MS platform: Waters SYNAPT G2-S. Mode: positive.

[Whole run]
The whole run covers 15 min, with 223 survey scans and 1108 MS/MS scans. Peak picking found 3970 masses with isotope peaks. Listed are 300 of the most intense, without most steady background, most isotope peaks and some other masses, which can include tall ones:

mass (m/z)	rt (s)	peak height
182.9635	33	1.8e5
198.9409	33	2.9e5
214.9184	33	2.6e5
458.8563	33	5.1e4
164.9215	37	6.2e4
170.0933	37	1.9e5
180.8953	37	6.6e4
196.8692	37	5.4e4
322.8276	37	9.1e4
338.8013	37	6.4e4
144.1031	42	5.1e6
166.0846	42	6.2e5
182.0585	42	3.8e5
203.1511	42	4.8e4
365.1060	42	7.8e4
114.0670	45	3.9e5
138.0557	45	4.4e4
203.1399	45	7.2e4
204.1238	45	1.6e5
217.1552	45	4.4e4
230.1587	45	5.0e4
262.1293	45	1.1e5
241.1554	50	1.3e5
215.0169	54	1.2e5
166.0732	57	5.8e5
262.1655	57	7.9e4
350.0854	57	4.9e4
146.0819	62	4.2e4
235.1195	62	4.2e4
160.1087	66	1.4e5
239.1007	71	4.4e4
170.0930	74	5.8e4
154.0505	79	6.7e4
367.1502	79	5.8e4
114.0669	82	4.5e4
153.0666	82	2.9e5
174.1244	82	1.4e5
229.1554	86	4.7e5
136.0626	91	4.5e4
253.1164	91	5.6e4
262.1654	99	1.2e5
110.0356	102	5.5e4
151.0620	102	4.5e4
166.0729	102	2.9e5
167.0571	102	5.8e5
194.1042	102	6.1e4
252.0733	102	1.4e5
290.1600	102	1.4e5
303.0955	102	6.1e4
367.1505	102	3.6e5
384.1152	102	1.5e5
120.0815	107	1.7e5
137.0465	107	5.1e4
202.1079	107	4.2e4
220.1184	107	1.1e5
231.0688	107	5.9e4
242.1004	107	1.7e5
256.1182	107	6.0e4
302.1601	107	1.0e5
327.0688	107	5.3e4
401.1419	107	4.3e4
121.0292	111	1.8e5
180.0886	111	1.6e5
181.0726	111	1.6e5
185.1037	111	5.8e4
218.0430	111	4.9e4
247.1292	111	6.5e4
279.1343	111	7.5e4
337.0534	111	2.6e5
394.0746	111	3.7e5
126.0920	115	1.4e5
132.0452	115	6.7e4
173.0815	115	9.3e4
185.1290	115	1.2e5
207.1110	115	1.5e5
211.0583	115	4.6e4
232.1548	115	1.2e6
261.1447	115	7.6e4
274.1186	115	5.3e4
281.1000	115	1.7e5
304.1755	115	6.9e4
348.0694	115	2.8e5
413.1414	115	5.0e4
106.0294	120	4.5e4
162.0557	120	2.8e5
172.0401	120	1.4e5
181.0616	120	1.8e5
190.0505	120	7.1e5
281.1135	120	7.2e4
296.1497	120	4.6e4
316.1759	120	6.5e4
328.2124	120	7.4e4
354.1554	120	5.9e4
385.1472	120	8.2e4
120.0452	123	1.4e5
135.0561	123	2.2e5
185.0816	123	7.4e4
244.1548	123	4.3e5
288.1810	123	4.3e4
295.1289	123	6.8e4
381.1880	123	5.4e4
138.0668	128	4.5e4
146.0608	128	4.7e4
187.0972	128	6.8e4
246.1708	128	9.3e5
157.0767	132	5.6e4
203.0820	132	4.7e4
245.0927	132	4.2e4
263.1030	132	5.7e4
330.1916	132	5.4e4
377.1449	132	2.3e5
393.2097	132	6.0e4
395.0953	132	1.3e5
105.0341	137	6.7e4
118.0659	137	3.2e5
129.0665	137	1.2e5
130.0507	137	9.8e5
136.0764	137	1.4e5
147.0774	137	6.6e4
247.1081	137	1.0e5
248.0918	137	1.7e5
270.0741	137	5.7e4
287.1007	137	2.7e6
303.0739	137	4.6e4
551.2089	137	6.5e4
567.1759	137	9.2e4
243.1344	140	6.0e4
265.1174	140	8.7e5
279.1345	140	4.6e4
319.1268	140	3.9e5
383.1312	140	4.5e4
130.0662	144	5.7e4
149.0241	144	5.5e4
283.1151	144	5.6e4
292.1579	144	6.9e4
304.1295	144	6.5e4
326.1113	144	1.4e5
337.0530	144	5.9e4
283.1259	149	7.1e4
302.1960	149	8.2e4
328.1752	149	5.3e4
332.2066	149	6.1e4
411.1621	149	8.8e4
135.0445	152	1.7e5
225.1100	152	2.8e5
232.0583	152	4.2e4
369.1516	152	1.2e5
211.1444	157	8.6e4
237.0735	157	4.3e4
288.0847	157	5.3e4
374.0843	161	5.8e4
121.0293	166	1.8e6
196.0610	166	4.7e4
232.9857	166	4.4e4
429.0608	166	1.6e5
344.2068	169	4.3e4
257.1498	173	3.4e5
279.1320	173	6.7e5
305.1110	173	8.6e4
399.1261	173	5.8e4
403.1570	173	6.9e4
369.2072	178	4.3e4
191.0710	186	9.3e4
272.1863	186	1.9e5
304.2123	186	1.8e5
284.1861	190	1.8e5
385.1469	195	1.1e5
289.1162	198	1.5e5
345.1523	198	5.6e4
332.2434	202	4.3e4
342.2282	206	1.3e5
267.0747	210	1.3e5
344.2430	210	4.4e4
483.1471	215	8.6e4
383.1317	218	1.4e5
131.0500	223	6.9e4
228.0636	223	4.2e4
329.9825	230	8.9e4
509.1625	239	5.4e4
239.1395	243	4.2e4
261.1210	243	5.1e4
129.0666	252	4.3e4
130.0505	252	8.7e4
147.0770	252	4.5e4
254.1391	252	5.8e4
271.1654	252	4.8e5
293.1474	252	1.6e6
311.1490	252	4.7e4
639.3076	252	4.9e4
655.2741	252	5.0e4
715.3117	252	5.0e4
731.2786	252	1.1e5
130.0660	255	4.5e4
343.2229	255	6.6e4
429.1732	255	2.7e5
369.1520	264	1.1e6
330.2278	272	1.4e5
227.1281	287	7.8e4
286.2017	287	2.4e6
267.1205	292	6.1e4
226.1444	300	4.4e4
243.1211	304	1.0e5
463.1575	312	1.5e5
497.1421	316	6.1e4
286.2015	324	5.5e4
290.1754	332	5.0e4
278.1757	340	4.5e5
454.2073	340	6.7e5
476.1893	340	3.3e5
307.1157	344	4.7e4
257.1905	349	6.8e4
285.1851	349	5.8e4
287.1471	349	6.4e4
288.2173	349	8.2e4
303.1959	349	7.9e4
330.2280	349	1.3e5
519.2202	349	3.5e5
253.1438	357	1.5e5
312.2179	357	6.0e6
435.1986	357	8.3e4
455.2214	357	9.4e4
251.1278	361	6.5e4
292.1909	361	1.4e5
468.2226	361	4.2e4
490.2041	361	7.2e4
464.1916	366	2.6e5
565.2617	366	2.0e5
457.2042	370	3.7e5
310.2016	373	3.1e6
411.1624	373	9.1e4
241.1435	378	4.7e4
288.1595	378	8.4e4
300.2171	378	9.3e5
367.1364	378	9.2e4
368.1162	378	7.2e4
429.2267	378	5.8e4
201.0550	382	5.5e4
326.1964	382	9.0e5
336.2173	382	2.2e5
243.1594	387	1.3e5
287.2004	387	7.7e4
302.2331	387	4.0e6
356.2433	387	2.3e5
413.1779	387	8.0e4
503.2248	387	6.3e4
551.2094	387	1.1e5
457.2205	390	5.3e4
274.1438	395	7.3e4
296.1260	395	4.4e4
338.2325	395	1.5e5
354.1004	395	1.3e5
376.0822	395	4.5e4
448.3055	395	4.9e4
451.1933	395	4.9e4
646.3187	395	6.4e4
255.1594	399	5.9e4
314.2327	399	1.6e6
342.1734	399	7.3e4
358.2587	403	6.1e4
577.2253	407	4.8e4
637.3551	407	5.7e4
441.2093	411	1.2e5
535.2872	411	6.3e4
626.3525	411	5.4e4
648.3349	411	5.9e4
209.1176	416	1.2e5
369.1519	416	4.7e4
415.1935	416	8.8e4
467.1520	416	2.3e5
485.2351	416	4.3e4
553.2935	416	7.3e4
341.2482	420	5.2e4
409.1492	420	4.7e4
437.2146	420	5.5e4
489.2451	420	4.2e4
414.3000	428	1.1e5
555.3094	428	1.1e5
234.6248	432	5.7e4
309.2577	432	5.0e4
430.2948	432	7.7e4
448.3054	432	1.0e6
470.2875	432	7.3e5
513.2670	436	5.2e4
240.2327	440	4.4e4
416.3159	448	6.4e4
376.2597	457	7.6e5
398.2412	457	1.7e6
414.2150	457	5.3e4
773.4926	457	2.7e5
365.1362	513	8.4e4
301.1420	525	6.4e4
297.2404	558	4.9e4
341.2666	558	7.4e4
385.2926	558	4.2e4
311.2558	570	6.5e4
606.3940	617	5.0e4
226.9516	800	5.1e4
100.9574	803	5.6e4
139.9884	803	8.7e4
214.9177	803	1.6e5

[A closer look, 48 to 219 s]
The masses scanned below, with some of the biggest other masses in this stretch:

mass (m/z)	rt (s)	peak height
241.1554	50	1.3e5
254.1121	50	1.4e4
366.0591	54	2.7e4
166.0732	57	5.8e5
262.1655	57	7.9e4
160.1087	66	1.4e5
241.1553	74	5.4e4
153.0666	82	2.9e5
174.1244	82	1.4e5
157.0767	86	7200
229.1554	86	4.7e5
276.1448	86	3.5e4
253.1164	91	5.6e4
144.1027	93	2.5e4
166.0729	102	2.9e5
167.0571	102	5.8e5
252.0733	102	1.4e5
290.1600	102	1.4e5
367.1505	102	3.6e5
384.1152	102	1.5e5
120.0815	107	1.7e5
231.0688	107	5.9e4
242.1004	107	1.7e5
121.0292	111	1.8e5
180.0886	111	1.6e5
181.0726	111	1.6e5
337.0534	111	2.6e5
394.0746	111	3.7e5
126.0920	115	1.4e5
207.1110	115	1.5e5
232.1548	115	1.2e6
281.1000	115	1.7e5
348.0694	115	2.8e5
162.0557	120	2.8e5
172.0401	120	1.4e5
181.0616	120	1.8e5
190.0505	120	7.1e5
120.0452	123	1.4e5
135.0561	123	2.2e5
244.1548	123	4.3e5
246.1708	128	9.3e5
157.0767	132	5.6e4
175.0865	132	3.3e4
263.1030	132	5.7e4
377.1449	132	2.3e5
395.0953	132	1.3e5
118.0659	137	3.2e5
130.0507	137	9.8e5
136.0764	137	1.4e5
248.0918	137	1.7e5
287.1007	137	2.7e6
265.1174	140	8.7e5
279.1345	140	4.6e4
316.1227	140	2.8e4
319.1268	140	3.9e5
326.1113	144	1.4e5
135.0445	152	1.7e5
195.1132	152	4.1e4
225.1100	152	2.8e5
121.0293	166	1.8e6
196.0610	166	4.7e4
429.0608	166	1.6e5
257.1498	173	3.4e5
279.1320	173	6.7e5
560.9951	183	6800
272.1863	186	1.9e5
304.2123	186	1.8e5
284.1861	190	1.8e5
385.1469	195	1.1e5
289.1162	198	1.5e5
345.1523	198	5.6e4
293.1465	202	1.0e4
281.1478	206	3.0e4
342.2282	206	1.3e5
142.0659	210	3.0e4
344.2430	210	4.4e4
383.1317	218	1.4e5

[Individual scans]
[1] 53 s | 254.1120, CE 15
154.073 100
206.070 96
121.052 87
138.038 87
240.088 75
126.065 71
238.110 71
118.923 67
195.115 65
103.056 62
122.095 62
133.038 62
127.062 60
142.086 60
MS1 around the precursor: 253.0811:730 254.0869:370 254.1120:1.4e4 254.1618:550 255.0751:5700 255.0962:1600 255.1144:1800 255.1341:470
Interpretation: Not annotated.

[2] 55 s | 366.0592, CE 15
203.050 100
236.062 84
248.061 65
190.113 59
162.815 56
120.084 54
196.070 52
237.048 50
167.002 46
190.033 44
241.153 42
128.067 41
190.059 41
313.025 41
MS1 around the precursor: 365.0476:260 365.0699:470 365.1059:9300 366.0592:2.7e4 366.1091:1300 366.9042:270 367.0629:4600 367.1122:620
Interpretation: Best ion formula, uncertain: C14H17KNO8+. This ion alone may not settle the call. Much of the strong signal is not assigned to this ion.

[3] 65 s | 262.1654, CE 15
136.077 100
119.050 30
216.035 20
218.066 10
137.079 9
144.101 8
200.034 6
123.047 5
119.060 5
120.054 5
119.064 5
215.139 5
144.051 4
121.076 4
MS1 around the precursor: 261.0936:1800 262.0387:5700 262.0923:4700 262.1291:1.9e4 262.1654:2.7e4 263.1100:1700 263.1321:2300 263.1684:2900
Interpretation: Best ion formula, uncertain: C12H24NO5+. This spectrum alone may not be enough to confirm it. (p = 0.61) The spectrum may be mixed.
Fragment ions: 119.050 C8H7O+

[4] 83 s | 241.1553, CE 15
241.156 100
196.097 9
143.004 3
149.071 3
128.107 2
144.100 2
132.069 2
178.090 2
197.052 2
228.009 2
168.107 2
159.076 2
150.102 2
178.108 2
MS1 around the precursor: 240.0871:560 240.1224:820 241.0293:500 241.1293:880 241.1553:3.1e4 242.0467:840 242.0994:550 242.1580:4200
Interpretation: Best ion formula, uncertain: C12H21N2O3+. This scan alone may not settle the call.

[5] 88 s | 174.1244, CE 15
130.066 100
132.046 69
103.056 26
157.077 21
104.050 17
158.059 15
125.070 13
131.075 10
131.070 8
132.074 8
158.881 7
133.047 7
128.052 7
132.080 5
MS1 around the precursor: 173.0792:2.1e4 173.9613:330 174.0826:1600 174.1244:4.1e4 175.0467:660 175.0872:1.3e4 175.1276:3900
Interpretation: Unknown.

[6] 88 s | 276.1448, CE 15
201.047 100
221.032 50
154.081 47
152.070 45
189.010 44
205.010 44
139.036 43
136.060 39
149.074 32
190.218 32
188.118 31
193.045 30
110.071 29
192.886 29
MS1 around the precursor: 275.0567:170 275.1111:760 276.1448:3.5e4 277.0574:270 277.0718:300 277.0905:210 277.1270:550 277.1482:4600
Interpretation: Not annotated.

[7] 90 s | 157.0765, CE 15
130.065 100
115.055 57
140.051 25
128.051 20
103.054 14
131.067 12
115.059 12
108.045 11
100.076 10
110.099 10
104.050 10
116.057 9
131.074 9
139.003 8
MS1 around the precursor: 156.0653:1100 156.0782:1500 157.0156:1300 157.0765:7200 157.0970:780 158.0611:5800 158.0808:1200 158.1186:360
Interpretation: Ion C10H9N2+, likely [M+H]+ of C10H8N2; structure open. (p = 0.87).
Ranked candidates for C10H8N2 [M+H]+: 4,4'-Bipyridine, c1cc(-c2ccncc2)ccn1 43% | 5,9-diazatricyclo[6.3.1.02,6]dodeca-1,3,6,8,10-pentaene, C1=CC2=c3cc[nH]c3=CC(=N1)C2 5% | something else 52%
Fragment ions: 103.054 C8H7+ | 104.050 C7H6N+ | 115.055 C9H7+ | 128.051 C9H6N+ | 130.065 C9H8N+ | 140.051 C10H6N+

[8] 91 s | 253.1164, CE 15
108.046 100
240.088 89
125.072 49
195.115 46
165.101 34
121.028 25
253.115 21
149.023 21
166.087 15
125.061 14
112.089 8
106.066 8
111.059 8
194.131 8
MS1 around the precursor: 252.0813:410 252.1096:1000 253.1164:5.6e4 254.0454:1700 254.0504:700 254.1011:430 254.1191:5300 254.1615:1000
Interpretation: Low-mass fragments fit 125.072 C6H9N2O+, 125.061 C7H9O2+.

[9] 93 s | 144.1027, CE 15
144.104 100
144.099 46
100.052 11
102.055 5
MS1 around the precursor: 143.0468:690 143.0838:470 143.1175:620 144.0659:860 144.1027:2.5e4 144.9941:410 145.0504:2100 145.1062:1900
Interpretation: Composition C7H14NO2+; not identified further. This scan alone may not settle the call. (p = 0.94).
Fragment ions: 102.055 C4H8NO2+

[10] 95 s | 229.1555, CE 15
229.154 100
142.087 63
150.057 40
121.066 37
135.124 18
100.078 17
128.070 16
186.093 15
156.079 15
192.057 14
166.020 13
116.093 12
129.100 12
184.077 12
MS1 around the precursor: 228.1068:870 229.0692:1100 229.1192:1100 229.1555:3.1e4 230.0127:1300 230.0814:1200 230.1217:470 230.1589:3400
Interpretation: Best ion formula, uncertain: C11H21N2O3+. This scan alone may not settle the call.

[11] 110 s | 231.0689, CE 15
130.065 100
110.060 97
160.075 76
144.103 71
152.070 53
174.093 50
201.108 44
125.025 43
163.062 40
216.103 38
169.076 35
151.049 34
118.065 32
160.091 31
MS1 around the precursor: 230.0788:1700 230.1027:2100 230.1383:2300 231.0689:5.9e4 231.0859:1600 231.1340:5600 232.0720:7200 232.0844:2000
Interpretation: Low-mass fragments fit 130.065 C9H8N+.

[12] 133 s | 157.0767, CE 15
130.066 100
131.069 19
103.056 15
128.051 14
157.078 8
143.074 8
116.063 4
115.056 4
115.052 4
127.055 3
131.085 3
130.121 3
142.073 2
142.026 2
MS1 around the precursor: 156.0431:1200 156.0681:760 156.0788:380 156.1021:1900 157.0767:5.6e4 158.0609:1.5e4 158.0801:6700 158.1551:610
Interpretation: Ion C10H9N2+, likely [M+H]+ of C10H8N2; structure open. (p = 0.91).
Fragment ions: 103.056 C8H7+ | 128.051 C9H6N+ | 130.066 C9H8N+ | 157.078 precursor

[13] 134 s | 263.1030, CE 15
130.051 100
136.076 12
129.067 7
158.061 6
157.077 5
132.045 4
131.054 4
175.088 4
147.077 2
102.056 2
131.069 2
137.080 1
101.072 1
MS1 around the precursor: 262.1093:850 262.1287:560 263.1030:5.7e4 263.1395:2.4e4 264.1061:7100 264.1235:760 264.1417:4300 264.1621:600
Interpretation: Composition C13H15N2O4+; not identified further. (p = 0.96). Likely class: Carboxylic acids and derivatives.
Fragment ions: 129.067 C5H9N2O2+ | 130.051 C5H8NO3+ | 136.076 C8H10NO+ | 157.077 C10H9N2+ | 158.061 C10H8NO+

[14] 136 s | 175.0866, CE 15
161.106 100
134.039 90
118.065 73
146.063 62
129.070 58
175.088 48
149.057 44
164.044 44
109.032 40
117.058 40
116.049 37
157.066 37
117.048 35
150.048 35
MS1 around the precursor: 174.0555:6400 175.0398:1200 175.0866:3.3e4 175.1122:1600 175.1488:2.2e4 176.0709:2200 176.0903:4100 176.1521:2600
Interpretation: Best ion formula, uncertain: C10H11N2O+. This ion alone may not settle the call. Much of the strong signal is not assigned to this ion.

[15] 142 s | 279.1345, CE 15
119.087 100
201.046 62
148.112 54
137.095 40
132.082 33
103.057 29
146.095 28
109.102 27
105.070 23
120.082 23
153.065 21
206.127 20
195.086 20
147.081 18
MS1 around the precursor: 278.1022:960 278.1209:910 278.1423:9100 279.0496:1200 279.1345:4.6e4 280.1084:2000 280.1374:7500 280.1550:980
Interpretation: Best ion formula, uncertain: C14H19N2O4+. This spectrum alone may not be enough to confirm it. (p = 0.69).
Fragment ions: 105.070 C8H9+ | 109.102 C8H13+ | 119.087 C9H11+ | 120.082 C8H10N+ | 132.082 C9H10N+ | 137.095 C9H13O+ | 146.095 C10H12N+ | 147.081 C10H11O+ | 148.112 C10H14N+ | 153.065 C7H9N2O2+

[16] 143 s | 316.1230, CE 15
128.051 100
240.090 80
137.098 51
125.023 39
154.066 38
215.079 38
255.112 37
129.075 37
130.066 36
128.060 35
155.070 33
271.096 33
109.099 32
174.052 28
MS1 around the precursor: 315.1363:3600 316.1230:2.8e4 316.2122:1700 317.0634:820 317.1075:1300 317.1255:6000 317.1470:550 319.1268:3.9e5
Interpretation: Low-mass fragments fit 137.098 C9H13O+, 130.066 C9H8N+, 128.051 C9H6N+. Formula candidates: C14H22NO5S+ 0.09.

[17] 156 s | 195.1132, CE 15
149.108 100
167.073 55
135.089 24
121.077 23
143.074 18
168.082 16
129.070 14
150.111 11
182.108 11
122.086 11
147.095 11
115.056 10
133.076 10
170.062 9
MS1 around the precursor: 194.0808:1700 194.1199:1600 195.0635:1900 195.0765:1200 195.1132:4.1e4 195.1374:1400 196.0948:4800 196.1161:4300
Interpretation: Best ion formula, uncertain: C10H15N2O2+.

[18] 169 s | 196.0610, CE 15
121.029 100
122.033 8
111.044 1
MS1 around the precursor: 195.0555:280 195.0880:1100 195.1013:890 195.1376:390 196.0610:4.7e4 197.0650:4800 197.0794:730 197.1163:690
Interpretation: Composition C9H10NO4+; not identified further. (p = 1.00).
Fragment ions: 121.029 C7H5O2+

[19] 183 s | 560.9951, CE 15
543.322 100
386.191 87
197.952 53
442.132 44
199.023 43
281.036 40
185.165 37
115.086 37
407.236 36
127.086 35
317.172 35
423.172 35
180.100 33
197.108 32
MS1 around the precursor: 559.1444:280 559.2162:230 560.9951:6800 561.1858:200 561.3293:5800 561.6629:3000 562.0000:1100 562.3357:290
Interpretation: Low-mass fragments fit 115.086 C5H11N2O+. The spectrum may be mixed.

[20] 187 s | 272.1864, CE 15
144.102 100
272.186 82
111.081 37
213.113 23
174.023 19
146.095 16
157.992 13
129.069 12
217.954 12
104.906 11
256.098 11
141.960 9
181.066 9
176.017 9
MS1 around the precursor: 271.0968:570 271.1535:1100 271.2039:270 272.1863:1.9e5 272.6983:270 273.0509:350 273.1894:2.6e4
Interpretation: Neutral losses: C3H9N to 213.113. Formula candidates: C14H26NO4+ 0.37.

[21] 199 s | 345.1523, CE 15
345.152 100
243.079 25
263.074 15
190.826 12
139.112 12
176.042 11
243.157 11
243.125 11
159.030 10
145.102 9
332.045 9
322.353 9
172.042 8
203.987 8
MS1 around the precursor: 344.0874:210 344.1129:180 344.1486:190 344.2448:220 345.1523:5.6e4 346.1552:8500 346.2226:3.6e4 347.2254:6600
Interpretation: Low-mass fragments fit 145.102 C11H13+.

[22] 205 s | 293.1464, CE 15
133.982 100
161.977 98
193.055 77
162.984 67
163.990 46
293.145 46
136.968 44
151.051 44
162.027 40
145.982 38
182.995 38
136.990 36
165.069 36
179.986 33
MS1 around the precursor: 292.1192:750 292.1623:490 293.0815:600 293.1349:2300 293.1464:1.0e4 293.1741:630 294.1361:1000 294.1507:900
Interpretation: Best ion formula, uncertain: C13H22N2NaO4+. This spectrum alone may not be enough to confirm it. Much of the strong signal is not assigned to this ion.

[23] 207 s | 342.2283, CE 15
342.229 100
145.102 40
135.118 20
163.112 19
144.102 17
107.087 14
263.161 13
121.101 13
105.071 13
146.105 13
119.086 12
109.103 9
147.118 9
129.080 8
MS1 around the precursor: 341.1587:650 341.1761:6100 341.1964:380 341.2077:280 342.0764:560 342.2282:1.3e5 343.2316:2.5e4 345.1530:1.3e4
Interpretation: Best ion formula, uncertain: C18H32NO5+. This scan alone may not settle the call. (p = 0.76).
Fragment ions: 105.071 C8H9+ | 109.103 C8H13+ | 119.086 C9H11+ | 121.101 C9H13+ | 135.118 C10H15+ | 144.102 C7H14NO2+ | 145.102 C11H13+ | 163.112 C11H15O+ | 342.229 precursor

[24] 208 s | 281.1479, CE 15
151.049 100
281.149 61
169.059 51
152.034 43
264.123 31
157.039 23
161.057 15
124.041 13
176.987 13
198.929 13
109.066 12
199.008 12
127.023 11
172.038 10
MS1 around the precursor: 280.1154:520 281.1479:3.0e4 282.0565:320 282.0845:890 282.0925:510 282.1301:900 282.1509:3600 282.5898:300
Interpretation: Neutral losses: NH3 to 264.123. Low-mass fragments fit 109.066 C7H9O+.

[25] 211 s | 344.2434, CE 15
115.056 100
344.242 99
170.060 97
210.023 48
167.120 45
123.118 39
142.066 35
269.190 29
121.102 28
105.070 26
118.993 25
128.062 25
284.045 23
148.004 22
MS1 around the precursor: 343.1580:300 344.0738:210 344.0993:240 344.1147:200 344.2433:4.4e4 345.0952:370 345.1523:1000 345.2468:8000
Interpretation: Low-mass fragments fit 142.066 C10H8N+, 123.118 C9H15+, 121.102 C9H13+, 105.070 C8H9+.

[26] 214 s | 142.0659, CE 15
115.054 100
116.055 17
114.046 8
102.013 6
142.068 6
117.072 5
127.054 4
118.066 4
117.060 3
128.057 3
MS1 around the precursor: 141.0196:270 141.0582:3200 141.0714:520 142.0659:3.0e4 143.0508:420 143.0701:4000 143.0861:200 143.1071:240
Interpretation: Composition C10H8N+; not identified further. This scan alone may not settle the call. (p = 0.97).
Fragment ions: 115.054 C9H7+

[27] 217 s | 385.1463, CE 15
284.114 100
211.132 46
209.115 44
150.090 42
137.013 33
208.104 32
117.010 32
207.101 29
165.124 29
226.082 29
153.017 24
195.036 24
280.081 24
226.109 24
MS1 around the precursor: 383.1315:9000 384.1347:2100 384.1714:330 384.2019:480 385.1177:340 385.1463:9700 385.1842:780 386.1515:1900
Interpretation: Composition C16H26NaO9+; not identified further. This scan alone may not settle the call. Much of the strong signal is not assigned to this ion.

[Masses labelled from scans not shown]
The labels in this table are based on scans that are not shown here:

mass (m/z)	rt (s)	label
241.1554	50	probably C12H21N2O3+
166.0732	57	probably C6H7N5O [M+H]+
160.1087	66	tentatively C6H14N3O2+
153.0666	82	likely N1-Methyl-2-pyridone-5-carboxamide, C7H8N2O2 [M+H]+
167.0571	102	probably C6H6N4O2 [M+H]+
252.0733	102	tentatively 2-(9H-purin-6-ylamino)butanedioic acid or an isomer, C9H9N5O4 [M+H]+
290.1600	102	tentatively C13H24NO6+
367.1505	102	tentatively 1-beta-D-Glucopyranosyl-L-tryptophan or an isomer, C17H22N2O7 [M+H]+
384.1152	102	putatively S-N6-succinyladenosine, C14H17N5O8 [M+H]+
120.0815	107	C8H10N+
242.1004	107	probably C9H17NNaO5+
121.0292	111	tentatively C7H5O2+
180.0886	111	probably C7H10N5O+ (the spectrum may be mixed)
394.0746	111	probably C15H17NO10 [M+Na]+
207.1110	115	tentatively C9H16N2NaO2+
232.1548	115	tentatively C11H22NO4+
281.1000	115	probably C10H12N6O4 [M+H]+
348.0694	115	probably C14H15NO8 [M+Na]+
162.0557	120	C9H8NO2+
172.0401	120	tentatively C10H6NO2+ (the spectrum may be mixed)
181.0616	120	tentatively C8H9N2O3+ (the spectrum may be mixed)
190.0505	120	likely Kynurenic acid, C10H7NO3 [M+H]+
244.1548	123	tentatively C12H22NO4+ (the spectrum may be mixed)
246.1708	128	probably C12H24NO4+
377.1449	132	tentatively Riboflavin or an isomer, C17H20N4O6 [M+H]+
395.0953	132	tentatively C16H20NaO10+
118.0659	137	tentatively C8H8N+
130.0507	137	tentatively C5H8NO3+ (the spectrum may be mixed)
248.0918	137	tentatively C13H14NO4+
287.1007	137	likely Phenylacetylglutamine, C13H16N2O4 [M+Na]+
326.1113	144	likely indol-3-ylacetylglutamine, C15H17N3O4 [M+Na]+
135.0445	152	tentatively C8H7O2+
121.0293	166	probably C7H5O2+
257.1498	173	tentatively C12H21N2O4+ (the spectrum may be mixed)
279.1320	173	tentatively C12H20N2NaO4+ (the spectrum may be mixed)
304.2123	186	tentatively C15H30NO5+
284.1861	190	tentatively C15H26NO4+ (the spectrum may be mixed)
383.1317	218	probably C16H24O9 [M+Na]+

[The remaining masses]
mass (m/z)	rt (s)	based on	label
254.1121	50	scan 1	unlabelled
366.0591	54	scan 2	tentatively C14H17KNO8+ (the spectrum may be mixed)
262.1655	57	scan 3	tentatively C12H24NO5+ (the spectrum may be mixed)
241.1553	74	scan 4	tentatively C12H21N2O3+
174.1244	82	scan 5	unlabelled
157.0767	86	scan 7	probably C10H8N2 [M+H]+
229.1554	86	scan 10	tentatively C11H21N2O3+
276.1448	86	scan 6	unlabelled
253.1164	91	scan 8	unlabelled
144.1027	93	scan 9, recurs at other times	probably C7H14NO2+ (perhaps background, or a peak's tail)
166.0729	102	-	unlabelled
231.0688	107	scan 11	unlabelled
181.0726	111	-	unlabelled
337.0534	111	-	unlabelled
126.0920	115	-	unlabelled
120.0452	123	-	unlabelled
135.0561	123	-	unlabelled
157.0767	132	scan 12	probably C10H8N2 [M+H]+
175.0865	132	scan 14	tentatively C10H11N2O+ (the spectrum may be mixed)
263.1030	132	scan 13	C13H15N2O4+
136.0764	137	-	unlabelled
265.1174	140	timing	probably [M+H]+ of the molecule that gives 287.1007 (likely Phenylacetylglutamine)
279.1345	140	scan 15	tentatively C14H19N2O4+
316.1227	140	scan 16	unlabelled
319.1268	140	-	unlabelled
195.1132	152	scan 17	tentatively C10H15N2O2+
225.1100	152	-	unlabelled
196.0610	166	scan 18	C9H10NO4+
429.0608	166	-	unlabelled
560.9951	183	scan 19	unlabelled
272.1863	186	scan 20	unlabelled
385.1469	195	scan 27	probably C16H26NaO9+ (the spectrum may be mixed)
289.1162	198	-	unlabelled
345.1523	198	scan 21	unlabelled
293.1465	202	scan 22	tentatively C13H22N2NaO4+ (the spectrum may be mixed)
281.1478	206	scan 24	unlabelled
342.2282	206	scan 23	tentatively C18H32NO5+
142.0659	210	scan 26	probably C10H8N+
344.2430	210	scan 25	unlabelled

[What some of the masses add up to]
- At 137 s, 2 masses probably come from one molecule, likely Phenylacetylglutamine (C13H16N2O4): 287.1007 [M+Na]+ and 265.1174 [M+H]+.